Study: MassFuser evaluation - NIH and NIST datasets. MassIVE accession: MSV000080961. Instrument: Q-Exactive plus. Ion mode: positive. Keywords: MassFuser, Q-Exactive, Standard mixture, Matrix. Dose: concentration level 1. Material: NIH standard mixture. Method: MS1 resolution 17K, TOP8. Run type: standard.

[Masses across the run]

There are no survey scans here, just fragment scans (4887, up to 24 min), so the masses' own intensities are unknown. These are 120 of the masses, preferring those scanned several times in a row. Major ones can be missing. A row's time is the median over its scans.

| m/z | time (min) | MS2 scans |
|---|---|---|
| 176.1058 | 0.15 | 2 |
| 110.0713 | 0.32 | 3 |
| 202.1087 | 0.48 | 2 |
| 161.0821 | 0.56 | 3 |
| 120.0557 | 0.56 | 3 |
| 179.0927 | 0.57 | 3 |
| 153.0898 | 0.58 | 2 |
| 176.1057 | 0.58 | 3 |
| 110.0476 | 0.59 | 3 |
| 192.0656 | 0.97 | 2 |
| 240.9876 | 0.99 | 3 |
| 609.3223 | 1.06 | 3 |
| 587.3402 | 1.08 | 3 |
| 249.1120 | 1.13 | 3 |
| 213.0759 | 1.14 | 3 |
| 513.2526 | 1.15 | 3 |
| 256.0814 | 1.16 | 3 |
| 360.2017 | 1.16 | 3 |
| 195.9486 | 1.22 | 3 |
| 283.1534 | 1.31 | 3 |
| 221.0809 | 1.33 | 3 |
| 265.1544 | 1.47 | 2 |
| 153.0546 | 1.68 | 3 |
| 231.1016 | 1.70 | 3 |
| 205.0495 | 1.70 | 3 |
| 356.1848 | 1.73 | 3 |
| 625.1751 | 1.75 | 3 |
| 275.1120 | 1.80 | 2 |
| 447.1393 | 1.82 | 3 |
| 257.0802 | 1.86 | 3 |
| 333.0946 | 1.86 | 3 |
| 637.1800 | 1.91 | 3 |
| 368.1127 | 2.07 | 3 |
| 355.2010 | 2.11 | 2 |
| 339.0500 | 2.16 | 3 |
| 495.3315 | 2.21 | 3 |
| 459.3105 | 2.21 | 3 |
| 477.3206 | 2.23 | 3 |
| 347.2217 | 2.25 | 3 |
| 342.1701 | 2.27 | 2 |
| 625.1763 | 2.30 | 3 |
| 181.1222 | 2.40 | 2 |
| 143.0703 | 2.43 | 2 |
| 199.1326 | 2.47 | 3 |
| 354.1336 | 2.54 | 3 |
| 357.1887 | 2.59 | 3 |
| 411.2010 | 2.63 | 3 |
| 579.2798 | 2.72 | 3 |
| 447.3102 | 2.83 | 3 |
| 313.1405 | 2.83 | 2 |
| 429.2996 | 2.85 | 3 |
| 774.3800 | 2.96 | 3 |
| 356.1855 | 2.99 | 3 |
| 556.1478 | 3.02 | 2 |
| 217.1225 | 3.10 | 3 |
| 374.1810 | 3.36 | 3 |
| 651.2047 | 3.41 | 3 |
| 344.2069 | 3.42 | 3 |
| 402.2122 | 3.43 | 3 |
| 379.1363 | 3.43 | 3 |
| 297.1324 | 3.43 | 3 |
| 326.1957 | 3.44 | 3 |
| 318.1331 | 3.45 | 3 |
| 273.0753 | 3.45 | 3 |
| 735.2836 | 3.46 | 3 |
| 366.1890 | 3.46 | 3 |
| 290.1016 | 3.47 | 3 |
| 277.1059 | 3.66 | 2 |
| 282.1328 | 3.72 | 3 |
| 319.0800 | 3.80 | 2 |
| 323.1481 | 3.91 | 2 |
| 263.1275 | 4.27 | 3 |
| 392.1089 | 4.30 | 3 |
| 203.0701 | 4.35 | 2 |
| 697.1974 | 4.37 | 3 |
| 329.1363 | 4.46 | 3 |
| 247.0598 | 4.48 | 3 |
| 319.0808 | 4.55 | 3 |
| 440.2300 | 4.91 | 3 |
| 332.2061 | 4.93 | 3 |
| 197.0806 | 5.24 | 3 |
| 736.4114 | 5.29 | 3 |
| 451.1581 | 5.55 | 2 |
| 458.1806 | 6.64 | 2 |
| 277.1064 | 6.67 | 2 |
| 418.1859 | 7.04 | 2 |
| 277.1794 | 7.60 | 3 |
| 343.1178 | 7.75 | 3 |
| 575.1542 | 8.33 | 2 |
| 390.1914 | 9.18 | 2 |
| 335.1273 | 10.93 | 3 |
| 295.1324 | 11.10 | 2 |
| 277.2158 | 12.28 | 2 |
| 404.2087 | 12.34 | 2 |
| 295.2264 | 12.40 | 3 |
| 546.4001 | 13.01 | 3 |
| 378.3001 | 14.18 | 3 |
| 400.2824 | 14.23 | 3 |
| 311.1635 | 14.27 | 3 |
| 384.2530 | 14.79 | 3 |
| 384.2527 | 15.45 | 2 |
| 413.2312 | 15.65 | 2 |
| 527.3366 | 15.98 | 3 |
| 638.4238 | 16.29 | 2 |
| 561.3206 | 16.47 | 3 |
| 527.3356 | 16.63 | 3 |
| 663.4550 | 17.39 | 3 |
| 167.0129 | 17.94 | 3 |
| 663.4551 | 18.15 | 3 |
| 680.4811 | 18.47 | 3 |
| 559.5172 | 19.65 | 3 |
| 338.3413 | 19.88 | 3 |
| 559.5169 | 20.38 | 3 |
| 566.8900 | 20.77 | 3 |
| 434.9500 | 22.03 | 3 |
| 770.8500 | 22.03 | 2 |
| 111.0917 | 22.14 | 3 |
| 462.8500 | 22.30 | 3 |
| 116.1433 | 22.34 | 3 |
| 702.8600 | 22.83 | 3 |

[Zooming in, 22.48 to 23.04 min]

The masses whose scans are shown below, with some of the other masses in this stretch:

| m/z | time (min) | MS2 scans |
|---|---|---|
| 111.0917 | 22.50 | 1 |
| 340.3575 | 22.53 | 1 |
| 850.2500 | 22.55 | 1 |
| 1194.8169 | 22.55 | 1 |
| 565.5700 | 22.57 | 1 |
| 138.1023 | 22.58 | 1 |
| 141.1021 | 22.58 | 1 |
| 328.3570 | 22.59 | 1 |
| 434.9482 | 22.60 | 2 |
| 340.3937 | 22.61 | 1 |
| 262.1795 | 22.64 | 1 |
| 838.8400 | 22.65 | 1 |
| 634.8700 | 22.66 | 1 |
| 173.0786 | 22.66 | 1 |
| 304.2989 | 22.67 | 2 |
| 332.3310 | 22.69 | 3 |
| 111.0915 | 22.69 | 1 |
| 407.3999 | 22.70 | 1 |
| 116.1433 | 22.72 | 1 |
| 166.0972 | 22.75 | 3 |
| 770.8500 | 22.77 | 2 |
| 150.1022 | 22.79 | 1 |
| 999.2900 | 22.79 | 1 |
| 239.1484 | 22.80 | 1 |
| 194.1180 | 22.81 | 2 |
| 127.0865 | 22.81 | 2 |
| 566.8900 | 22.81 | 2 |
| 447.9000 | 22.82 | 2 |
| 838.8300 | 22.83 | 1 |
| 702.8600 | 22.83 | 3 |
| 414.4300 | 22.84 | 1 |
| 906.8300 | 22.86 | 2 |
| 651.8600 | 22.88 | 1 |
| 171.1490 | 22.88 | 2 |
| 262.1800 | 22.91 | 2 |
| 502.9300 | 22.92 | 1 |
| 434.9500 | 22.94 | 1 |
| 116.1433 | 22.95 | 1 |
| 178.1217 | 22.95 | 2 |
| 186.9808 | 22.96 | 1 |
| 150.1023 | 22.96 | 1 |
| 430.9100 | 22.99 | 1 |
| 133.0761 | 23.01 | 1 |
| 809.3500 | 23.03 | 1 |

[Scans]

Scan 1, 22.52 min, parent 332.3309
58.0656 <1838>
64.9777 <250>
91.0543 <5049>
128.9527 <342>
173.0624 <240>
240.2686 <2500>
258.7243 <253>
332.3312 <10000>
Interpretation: Benzyl-dimethyl-tetradecylammonium, CCCCCCCCCCCCCC[N+](C)(C)Cc1ccccc1 or a close isomer (C23H42N, [M]+). Estimated probability 0.96. Class: Benzene and substituted derivatives.
Annotated peaks: 58.0656 = C3H8N+; 91.0543 = C7H7+; 240.2686 = C16H34N+ loss of C7H8; 332.3312 = C23H42N+ precursor

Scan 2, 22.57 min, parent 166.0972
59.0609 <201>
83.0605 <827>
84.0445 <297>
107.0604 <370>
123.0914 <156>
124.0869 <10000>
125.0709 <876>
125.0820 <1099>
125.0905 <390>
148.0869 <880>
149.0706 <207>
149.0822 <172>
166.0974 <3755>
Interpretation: Ion C8H12N3O+, likely [M+H]+ of C8H11N3O; structure open. Estimated probability 0.90.
Annotated peaks: 83.0605 = C4H7N2+ loss of C4H5NO; 124.0869 = C6H10N3+ loss of C2H2O; 125.0709 = C6H9N2O+ loss of C2H3N; 148.0869 = C8H10N3+ loss of H2O; 166.0974 = C8H12N3O+ precursor
Possible structures for C8H11N3O [M+H]+ (probability): N-(2,5-dimethylpyrimidin-4-yl)acetamide, CC(=O)Nc1nc(C)ncc1C (in silico), p=0.09; CC(=O)Nc1cnc(C)nc1C (in silico), p=0.04; CC(=O)Nc1nc(C)cnc1C (in silico), p=0.04; other, p=0.83

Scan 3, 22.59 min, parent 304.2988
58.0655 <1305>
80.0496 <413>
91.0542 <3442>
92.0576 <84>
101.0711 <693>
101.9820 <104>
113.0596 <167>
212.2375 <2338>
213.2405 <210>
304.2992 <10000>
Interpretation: Benzododecinium, CCCCCCCCCCCC[N+](C)(C)Cc1ccccc1 or a close isomer (C21H38N, [M]+). Estimated probability 0.98. Class: Benzene and substituted derivatives.
Annotated peaks: 58.0655 = C3H8N+; 80.0496 = C5H6N+; 91.0542 = C7H7+; 212.2375 = C14H30N+ loss of C7H8; 304.2992 = C21H38N+ precursor

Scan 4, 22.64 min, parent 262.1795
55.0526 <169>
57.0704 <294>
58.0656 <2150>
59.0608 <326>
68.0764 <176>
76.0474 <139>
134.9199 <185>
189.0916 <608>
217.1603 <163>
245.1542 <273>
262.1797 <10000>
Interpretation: The ion is C16H24NO2+. Estimated probability 1.00.
Annotated peaks: 57.0704 = C4H9+; 58.0656 = C3H8N+; 189.0916 = C12H13O2+ loss of C4H11N; 245.1542 = C16H21O2+ loss of NH3; 262.1797 = C16H24NO2+ precursor

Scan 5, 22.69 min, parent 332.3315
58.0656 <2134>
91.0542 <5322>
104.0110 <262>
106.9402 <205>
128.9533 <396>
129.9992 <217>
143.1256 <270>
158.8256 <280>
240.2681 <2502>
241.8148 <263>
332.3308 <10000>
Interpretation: Benzyl-dimethyl-tetradecylammonium, CCCCCCCCCCCCCC[N+](C)(C)Cc1ccccc1 or a close isomer (C23H42N, [M]+). Estimated probability 0.95. Class: Benzene and substituted derivatives.
Annotated peaks: 58.0656 = C3H8N+; 91.0542 = C7H7+; 240.2681 = C16H34N+ loss of C7H8; 332.3308 = C23H42N+ precursor

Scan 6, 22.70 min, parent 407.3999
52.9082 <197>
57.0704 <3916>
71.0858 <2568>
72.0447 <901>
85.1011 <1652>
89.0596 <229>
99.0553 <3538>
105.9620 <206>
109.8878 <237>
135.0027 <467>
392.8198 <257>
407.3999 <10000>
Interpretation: Tentative composition C26H51N2O+. Estimated probability 0.70.
Annotated peaks: 57.0704 = C4H9+; 71.0858 = C5H11+; 72.0447 = C3H6NO+; 85.1011 = C6H13+; 99.0553 = C4H7N2O+; 407.3999 = C26H51N2O+ precursor

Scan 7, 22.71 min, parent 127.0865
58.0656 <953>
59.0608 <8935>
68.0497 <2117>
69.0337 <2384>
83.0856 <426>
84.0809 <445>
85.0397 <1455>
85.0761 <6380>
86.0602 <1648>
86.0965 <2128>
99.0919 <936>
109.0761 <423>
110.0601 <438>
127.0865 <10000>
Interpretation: Ion C6H11N2O+, likely [M+H]+ of C6H10N2O; structure open. Estimated probability 0.93.
Annotated peaks: 58.0656 = C3H8N+ loss of C3H3NO; 59.0608 = C2H7N2+ loss of C4H4O; 68.0497 = C4H6N+ loss of C2H5NO; 69.0337 = C4H5O+ loss of C2H6N2; 84.0809 = C5H10N+ loss of HNCO; 85.0397 = C3H5N2O+ loss of C3H6; 85.0761 = C4H9N2+ loss of C2H2O; 86.0602 = C4H8NO+ loss of C2H3N; 99.0919 = C5H11N2+ loss of CO; 109.0761 = C6H9N2+ loss of H2O; 110.0601 = C6H8NO+ loss of NH3; 127.0865 = C6H11N2O+ precursor
Possible structures for C6H10N2O [M+H]+ (probability): 2,4-dimethyl-4,5-dihydro-1H-pyrimidin-6-one, CC1=NC(C)CC(=O)N1, p=0.45; 2-methyl-1,4,5,6-tetrahydro-1,3-diazepin-7-one, CC1=NCCCC(=O)N1, p=0.06; other, p=0.49

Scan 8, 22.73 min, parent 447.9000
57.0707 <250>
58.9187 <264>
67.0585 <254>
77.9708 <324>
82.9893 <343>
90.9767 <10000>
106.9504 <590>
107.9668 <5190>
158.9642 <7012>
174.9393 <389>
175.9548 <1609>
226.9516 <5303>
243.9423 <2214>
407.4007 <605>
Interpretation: Likely inorganic or metal-containing ion. Estimated probability 0.80.

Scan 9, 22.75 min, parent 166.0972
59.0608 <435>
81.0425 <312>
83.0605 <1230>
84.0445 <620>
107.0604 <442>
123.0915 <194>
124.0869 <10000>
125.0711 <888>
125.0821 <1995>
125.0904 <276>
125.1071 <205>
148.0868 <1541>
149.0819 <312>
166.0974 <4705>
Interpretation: Ion C8H12N3O+, likely [M+H]+ of C8H11N3O; structure open. Estimated probability 0.89.
Annotated peaks: 59.0608 = C2H7N2+; 83.0605 = C4H7N2+ loss of C4H5NO; 84.0445 = C4H6NO+ loss of C4H6N2; 107.0604 = C6H7N2+ loss of C2H5NO; 124.0869 = C6H10N3+ loss of C2H2O; 125.0711 = C6H9N2O+ loss of C2H3N; 148.0868 = C8H10N3+ loss of H2O; 166.0974 = C8H12N3O+ precursor
Possible structures for C8H11N3O [M+H]+ (probability): N-(2,5-dimethylpyrimidin-4-yl)acetamide, CC(=O)Nc1nc(C)ncc1C (in silico), p=0.09; CC(=O)Nc1cnc(C)nc1C (in silico), p=0.04; CC(=O)Nc1nc(C)cnc1C (in silico), p=0.04; other, p=0.83

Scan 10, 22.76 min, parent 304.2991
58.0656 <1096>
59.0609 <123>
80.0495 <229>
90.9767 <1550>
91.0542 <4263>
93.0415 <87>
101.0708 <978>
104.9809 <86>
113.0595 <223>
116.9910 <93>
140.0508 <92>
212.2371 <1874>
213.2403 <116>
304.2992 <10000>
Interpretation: Benzododecinium, CCCCCCCCCCCC[N+](C)(C)Cc1ccccc1 or a close isomer (C21H38N, [M]+). Estimated probability 0.99. Class: Benzene and substituted derivatives.
Annotated peaks: 58.0656 = C3H8N+; 80.0495 = C5H6N+; 91.0542 = C7H7+; 212.2371 = C14H30N+ loss of C7H8; 304.2992 = C21H38N+ precursor

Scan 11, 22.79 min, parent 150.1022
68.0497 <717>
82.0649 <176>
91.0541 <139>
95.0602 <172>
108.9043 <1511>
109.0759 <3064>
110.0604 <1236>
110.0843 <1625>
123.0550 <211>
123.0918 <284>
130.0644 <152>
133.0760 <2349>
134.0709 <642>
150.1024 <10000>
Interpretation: The ion is C8H12N3+. Estimated probability 1.00.
Annotated peaks: 68.0497 = C4H6N+ loss of C4H6N2; 82.0649 = C5H8N+ loss of C3H4N2; 91.0541 = C7H7+ loss of CH5N3; 95.0602 = C5H7N2+ loss of C3H5N; 109.0759 = C6H9N2+ loss of C2H3N; 123.0918 = C7H11N2+ loss of HCN; 133.0760 = C8H9N2+ loss of NH3; 134.0709 = C7H8N3+ loss of CH4; 150.1024 = C8H12N3+ precursor

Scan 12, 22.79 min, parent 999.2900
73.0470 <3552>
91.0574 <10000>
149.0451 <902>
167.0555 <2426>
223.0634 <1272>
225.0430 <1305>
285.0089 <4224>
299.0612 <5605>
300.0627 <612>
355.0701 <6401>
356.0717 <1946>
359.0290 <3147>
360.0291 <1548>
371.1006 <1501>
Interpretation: Likely siloxane background ion. Estimated probability 0.95.

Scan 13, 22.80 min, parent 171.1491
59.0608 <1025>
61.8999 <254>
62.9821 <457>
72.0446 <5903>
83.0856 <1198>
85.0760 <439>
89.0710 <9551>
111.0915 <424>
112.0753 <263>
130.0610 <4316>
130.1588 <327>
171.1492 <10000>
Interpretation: Ion C9H19N2O+, likely [M+H]+ of C9H18N2O; structure open. Estimated probability 0.90.
Annotated peaks: 59.0608 = C2H7N2+; 72.0446 = C3H6NO+ loss of C6H13N; 83.0856 = C6H11+ loss of C3H8N2O; 85.0760 = C4H9N2+ loss of C5H10O; 89.0710 = C3H9N2O+ loss of C6H10; 111.0915 = C6H11N2+ loss of C3H8O; 171.1492 = C9H19N2O+ precursor
Possible structures for C9H18N2O [M+H]+ (probability): 3-Cyclohexyl-1,1-dimethylurea, CN(C)C(=O)NC1CCCCC1, p=0.10; other, p=0.90

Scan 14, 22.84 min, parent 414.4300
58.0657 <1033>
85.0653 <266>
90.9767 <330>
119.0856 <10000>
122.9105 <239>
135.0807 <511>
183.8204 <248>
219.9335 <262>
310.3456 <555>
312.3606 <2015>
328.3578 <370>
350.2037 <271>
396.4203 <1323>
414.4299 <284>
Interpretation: The ion is C26H56NO2+.

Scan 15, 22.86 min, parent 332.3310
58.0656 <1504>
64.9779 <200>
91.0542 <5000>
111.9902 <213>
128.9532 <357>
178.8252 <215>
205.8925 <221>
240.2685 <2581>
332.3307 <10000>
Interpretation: Benzyl-dimethyl-tetradecylammonium, CCCCCCCCCCCCCC[N+](C)(C)Cc1ccccc1 or a close isomer (C23H42N, [M]+). Estimated probability 0.95.
Annotated peaks: 58.0656 = C3H8N+; 91.0542 = C7H7+; 240.2685 = C16H34N+ loss of C7H8; 332.3307 = C23H42N+ precursor

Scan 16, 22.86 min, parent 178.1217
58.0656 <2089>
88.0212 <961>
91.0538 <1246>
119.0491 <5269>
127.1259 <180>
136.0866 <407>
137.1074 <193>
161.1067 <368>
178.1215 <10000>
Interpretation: The ion is C11H16NO+. Estimated probability 1.00.
Annotated peaks: 58.0656 = C3H8N+; 91.0538 = C7H7+ loss of C4H9NO; 119.0491 = C8H7O+ loss of C3H9N; 178.1215 = C11H16NO+ precursor
Possible structures for C11H16NO [M]+ (probability): (3-formylphenyl)methyl-trimethylazanium, C[N+](C)(C)Cc1cccc(C=O)c1, p=0.34; (2-formylphenyl)methyl-trimethylazanium, C[N+](C)(C)Cc1ccccc1C=O, p=0.27; trimethyl(phenacyl)azanium, C[N+](C)(C)CC(=O)c1ccccc1, p=0.16; (4-formylphenyl)methyl-trimethylazanium, C[N+](C)(C)Cc1ccc(C=O)cc1, p=0.04; other, p=0.19

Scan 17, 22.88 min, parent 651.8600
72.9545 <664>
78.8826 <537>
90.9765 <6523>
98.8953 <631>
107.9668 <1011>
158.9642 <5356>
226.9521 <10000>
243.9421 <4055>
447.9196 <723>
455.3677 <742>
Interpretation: Likely inorganic or metal-containing ion. Estimated probability 0.80.

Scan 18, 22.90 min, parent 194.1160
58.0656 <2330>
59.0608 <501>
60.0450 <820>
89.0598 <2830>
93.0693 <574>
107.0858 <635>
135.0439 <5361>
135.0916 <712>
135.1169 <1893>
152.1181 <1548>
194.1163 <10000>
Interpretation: The ion is C11H16NO2+. Estimated probability 0.99.
Annotated peaks: 58.0656 = C3H8N+; 60.0450 = C2H6NO+; 93.0693 = C7H9+; 107.0858 = C8H11+ loss of C3H5NO2; 135.0439 = C8H7O2+ loss of C3H9N; 135.1169 = C10H15+ loss of CHNO2; 194.1163 = C11H16NO2+ precursor
Possible structures (probability): (3-carboxyphenyl)methyl-trimethylazanium, C[N+](C)(C)Cc1cccc(C(=O)O)c1 as [M]+, p=0.22; (4-carboxyphenyl)methyl-trimethylazanium, C[N+](C)(C)Cc1ccc(C(=O)O)cc1 as [M]+, p=0.17; 1,3-Benzodioxolylbutanamine, CCC(N)Cc1ccc2c(c1)OCO2 as [M+H]+, p=0.11; C[N+](C)(C)CC(=O)c1ccc(O)cc1 as [M]+ (in silico), p=0.03; other, p=0.47

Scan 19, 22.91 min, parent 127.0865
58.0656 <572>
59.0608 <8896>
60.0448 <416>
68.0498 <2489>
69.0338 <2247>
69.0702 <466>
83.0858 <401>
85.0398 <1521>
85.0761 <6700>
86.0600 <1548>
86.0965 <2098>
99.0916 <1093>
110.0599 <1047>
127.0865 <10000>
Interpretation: Ion C6H11N2O+, likely [M+H]+ of C6H10N2O; structure open. Estimated probability 0.92.
Annotated peaks: 58.0656 = C3H8N+ loss of C3H3NO; 59.0608 = C2H7N2+ loss of C4H4O; 60.0448 = C2H6NO+ loss of C4H5N; 68.0498 = C4H6N+ loss of C2H5NO; 69.0338 = C4H5O+ loss of C2H6N2; 69.0702 = C5H9+ loss of CH2N2O; 85.0398 = C3H5N2O+ loss of C3H6; 85.0761 = C4H9N2+ loss of C2H2O; 86.0600 = C4H8NO+ loss of C2H3N; 99.0916 = C5H11N2+ loss of CO; 110.0599 = C6H8NO+ loss of NH3; 127.0865 = C6H11N2O+ precursor
Possible structures for C6H10N2O [M+H]+ (probability): 2,4-dimethyl-4,5-dihydro-1H-pyrimidin-6-one, CC1=NC(C)CC(=O)N1, p=0.45; 2-methyl-1,4,5,6-tetrahydro-1,3-diazepin-7-one, CC1=NCCCC(=O)N1, p=0.06; other, p=0.49

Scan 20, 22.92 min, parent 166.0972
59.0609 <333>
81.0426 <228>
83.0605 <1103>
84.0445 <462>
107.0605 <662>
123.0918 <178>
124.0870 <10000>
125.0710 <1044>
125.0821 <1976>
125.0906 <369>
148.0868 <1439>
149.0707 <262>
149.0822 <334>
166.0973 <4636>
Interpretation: Ion C8H12N3O+, likely [M+H]+ of C8H11N3O; structure open. Estimated probability 0.89.
Annotated peaks: 83.0605 = C4H7N2+ loss of C4H5NO; 84.0445 = C4H6NO+ loss of C4H6N2; 107.0605 = C6H7N2+ loss of C2H5NO; 124.0870 = C6H10N3+ loss of C2H2O; 125.0710 = C6H9N2O+ loss of C2H3N; 148.0868 = C8H10N3+ loss of H2O; 166.0973 = C8H12N3O+ precursor
Possible structures for C8H11N3O [M+H]+ (probability): N-(2,5-dimethylpyrimidin-4-yl)acetamide, CC(=O)Nc1nc(C)ncc1C (in silico), p=0.09; CC(=O)Nc1cnc(C)nc1C (in silico), p=0.04; CC(=O)Nc1nc(C)cnc1C (in silico), p=0.04; other, p=0.83

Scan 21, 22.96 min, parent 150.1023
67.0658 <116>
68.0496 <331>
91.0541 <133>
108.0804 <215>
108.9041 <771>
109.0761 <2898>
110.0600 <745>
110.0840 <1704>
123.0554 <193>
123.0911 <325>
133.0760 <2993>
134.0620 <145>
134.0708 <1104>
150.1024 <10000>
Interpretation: The ion is C8H12N3+. Estimated probability 1.00.
Annotated peaks: 68.0496 = C4H6N+ loss of C4H6N2; 91.0541 = C7H7+ loss of CH5N3; 108.0804 = C7H10N+ loss of CH2N2; 109.0761 = C6H9N2+ loss of C2H3N; 123.0911 = C7H11N2+ loss of HCN; 133.0760 = C8H9N2+ loss of NH3; 134.0708 = C7H8N3+ loss of CH4; 150.1024 = C8H12N3+ precursor

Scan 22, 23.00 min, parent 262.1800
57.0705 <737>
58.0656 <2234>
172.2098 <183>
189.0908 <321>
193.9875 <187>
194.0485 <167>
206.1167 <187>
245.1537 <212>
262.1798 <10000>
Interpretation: The ion is C16H24NO2+. Estimated probability 1.00.
Annotated peaks: 57.0705 = C4H9+; 58.0656 = C3H8N+; 189.0908 = C12H13O2+ loss of C4H11N; 206.1167 = C12H16NO2+ loss of C4H8; 245.1537 = C16H21O2+ loss of NH3; 262.1798 = C16H24NO2+ precursor

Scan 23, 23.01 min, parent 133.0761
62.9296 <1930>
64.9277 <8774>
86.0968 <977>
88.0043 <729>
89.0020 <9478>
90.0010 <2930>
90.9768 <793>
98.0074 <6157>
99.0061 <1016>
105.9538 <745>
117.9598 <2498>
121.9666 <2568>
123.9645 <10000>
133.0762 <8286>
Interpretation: The ion is C8H9N2+. This ion alone may not settle the call. Some main peaks are unassigned, so the spectrum may be mixed.

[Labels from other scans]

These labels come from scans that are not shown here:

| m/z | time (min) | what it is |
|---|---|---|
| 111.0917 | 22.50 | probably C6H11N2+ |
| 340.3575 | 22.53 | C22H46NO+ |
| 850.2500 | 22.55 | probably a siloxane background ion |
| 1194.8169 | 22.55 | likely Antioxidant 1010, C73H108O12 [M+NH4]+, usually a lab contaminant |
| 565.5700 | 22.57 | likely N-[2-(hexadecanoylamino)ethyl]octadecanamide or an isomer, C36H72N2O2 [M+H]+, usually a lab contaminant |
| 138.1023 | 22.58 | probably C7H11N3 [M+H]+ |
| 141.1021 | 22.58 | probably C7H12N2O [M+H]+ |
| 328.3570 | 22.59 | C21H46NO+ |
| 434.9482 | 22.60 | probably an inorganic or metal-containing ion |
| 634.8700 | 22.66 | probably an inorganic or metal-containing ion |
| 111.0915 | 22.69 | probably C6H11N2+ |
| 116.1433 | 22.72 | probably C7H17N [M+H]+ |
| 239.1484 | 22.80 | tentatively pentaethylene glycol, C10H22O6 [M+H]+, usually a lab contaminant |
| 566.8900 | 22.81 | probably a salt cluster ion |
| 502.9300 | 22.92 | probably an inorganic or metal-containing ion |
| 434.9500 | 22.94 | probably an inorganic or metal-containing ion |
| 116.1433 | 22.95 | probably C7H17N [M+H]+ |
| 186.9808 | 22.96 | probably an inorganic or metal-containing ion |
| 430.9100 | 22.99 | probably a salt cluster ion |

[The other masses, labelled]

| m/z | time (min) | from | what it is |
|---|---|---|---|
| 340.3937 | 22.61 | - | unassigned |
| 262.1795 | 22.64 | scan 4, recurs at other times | C16H24NO2+ (perhaps background, or a peak's tail) |
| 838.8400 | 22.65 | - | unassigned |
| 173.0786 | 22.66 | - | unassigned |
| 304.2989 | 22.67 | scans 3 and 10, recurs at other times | Benzododecinium or an isomer, C21H38N [M]+, usually a lab contaminant (perhaps background, or a peak's tail) |
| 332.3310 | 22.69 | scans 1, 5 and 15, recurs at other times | Benzyl-dimethyl-tetradecylammonium or an isomer, C23H42N [M]+, usually a lab contaminant (perhaps background, or a peak's tail) |
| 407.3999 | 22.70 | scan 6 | tentatively C26H51N2O+ |
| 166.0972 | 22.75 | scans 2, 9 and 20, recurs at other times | probably C8H11N3O [M+H]+ (perhaps background, or a peak's tail) |
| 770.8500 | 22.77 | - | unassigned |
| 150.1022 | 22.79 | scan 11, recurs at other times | C8H12N3+ (perhaps background, or a peak's tail) |
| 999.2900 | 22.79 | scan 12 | probably a siloxane background ion |
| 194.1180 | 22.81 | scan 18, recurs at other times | C11H16NO2+ (perhaps background, or a peak's tail) |
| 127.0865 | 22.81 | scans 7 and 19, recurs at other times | probably C6H10N2O [M+H]+ (perhaps background, or a peak's tail) |
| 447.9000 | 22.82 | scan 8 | probably an inorganic or metal-containing ion |
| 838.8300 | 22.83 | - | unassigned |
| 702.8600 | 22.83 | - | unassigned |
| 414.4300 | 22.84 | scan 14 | probably C26H56NO2+ |
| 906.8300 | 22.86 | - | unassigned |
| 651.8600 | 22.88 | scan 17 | probably an inorganic or metal-containing ion |
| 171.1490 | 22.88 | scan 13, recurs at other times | probably C9H18N2O [M+H]+ (perhaps background, or a peak's tail) |
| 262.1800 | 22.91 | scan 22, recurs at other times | C16H24NO2+ (perhaps background, or a peak's tail) |
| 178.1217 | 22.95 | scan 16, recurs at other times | C11H16NO+ (perhaps background, or a peak's tail) |
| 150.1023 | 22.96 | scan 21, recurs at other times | C8H12N3+ (perhaps background, or a peak's tail) |
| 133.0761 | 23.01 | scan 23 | probably C8H9N2+ (the spectrum may be mixed) |
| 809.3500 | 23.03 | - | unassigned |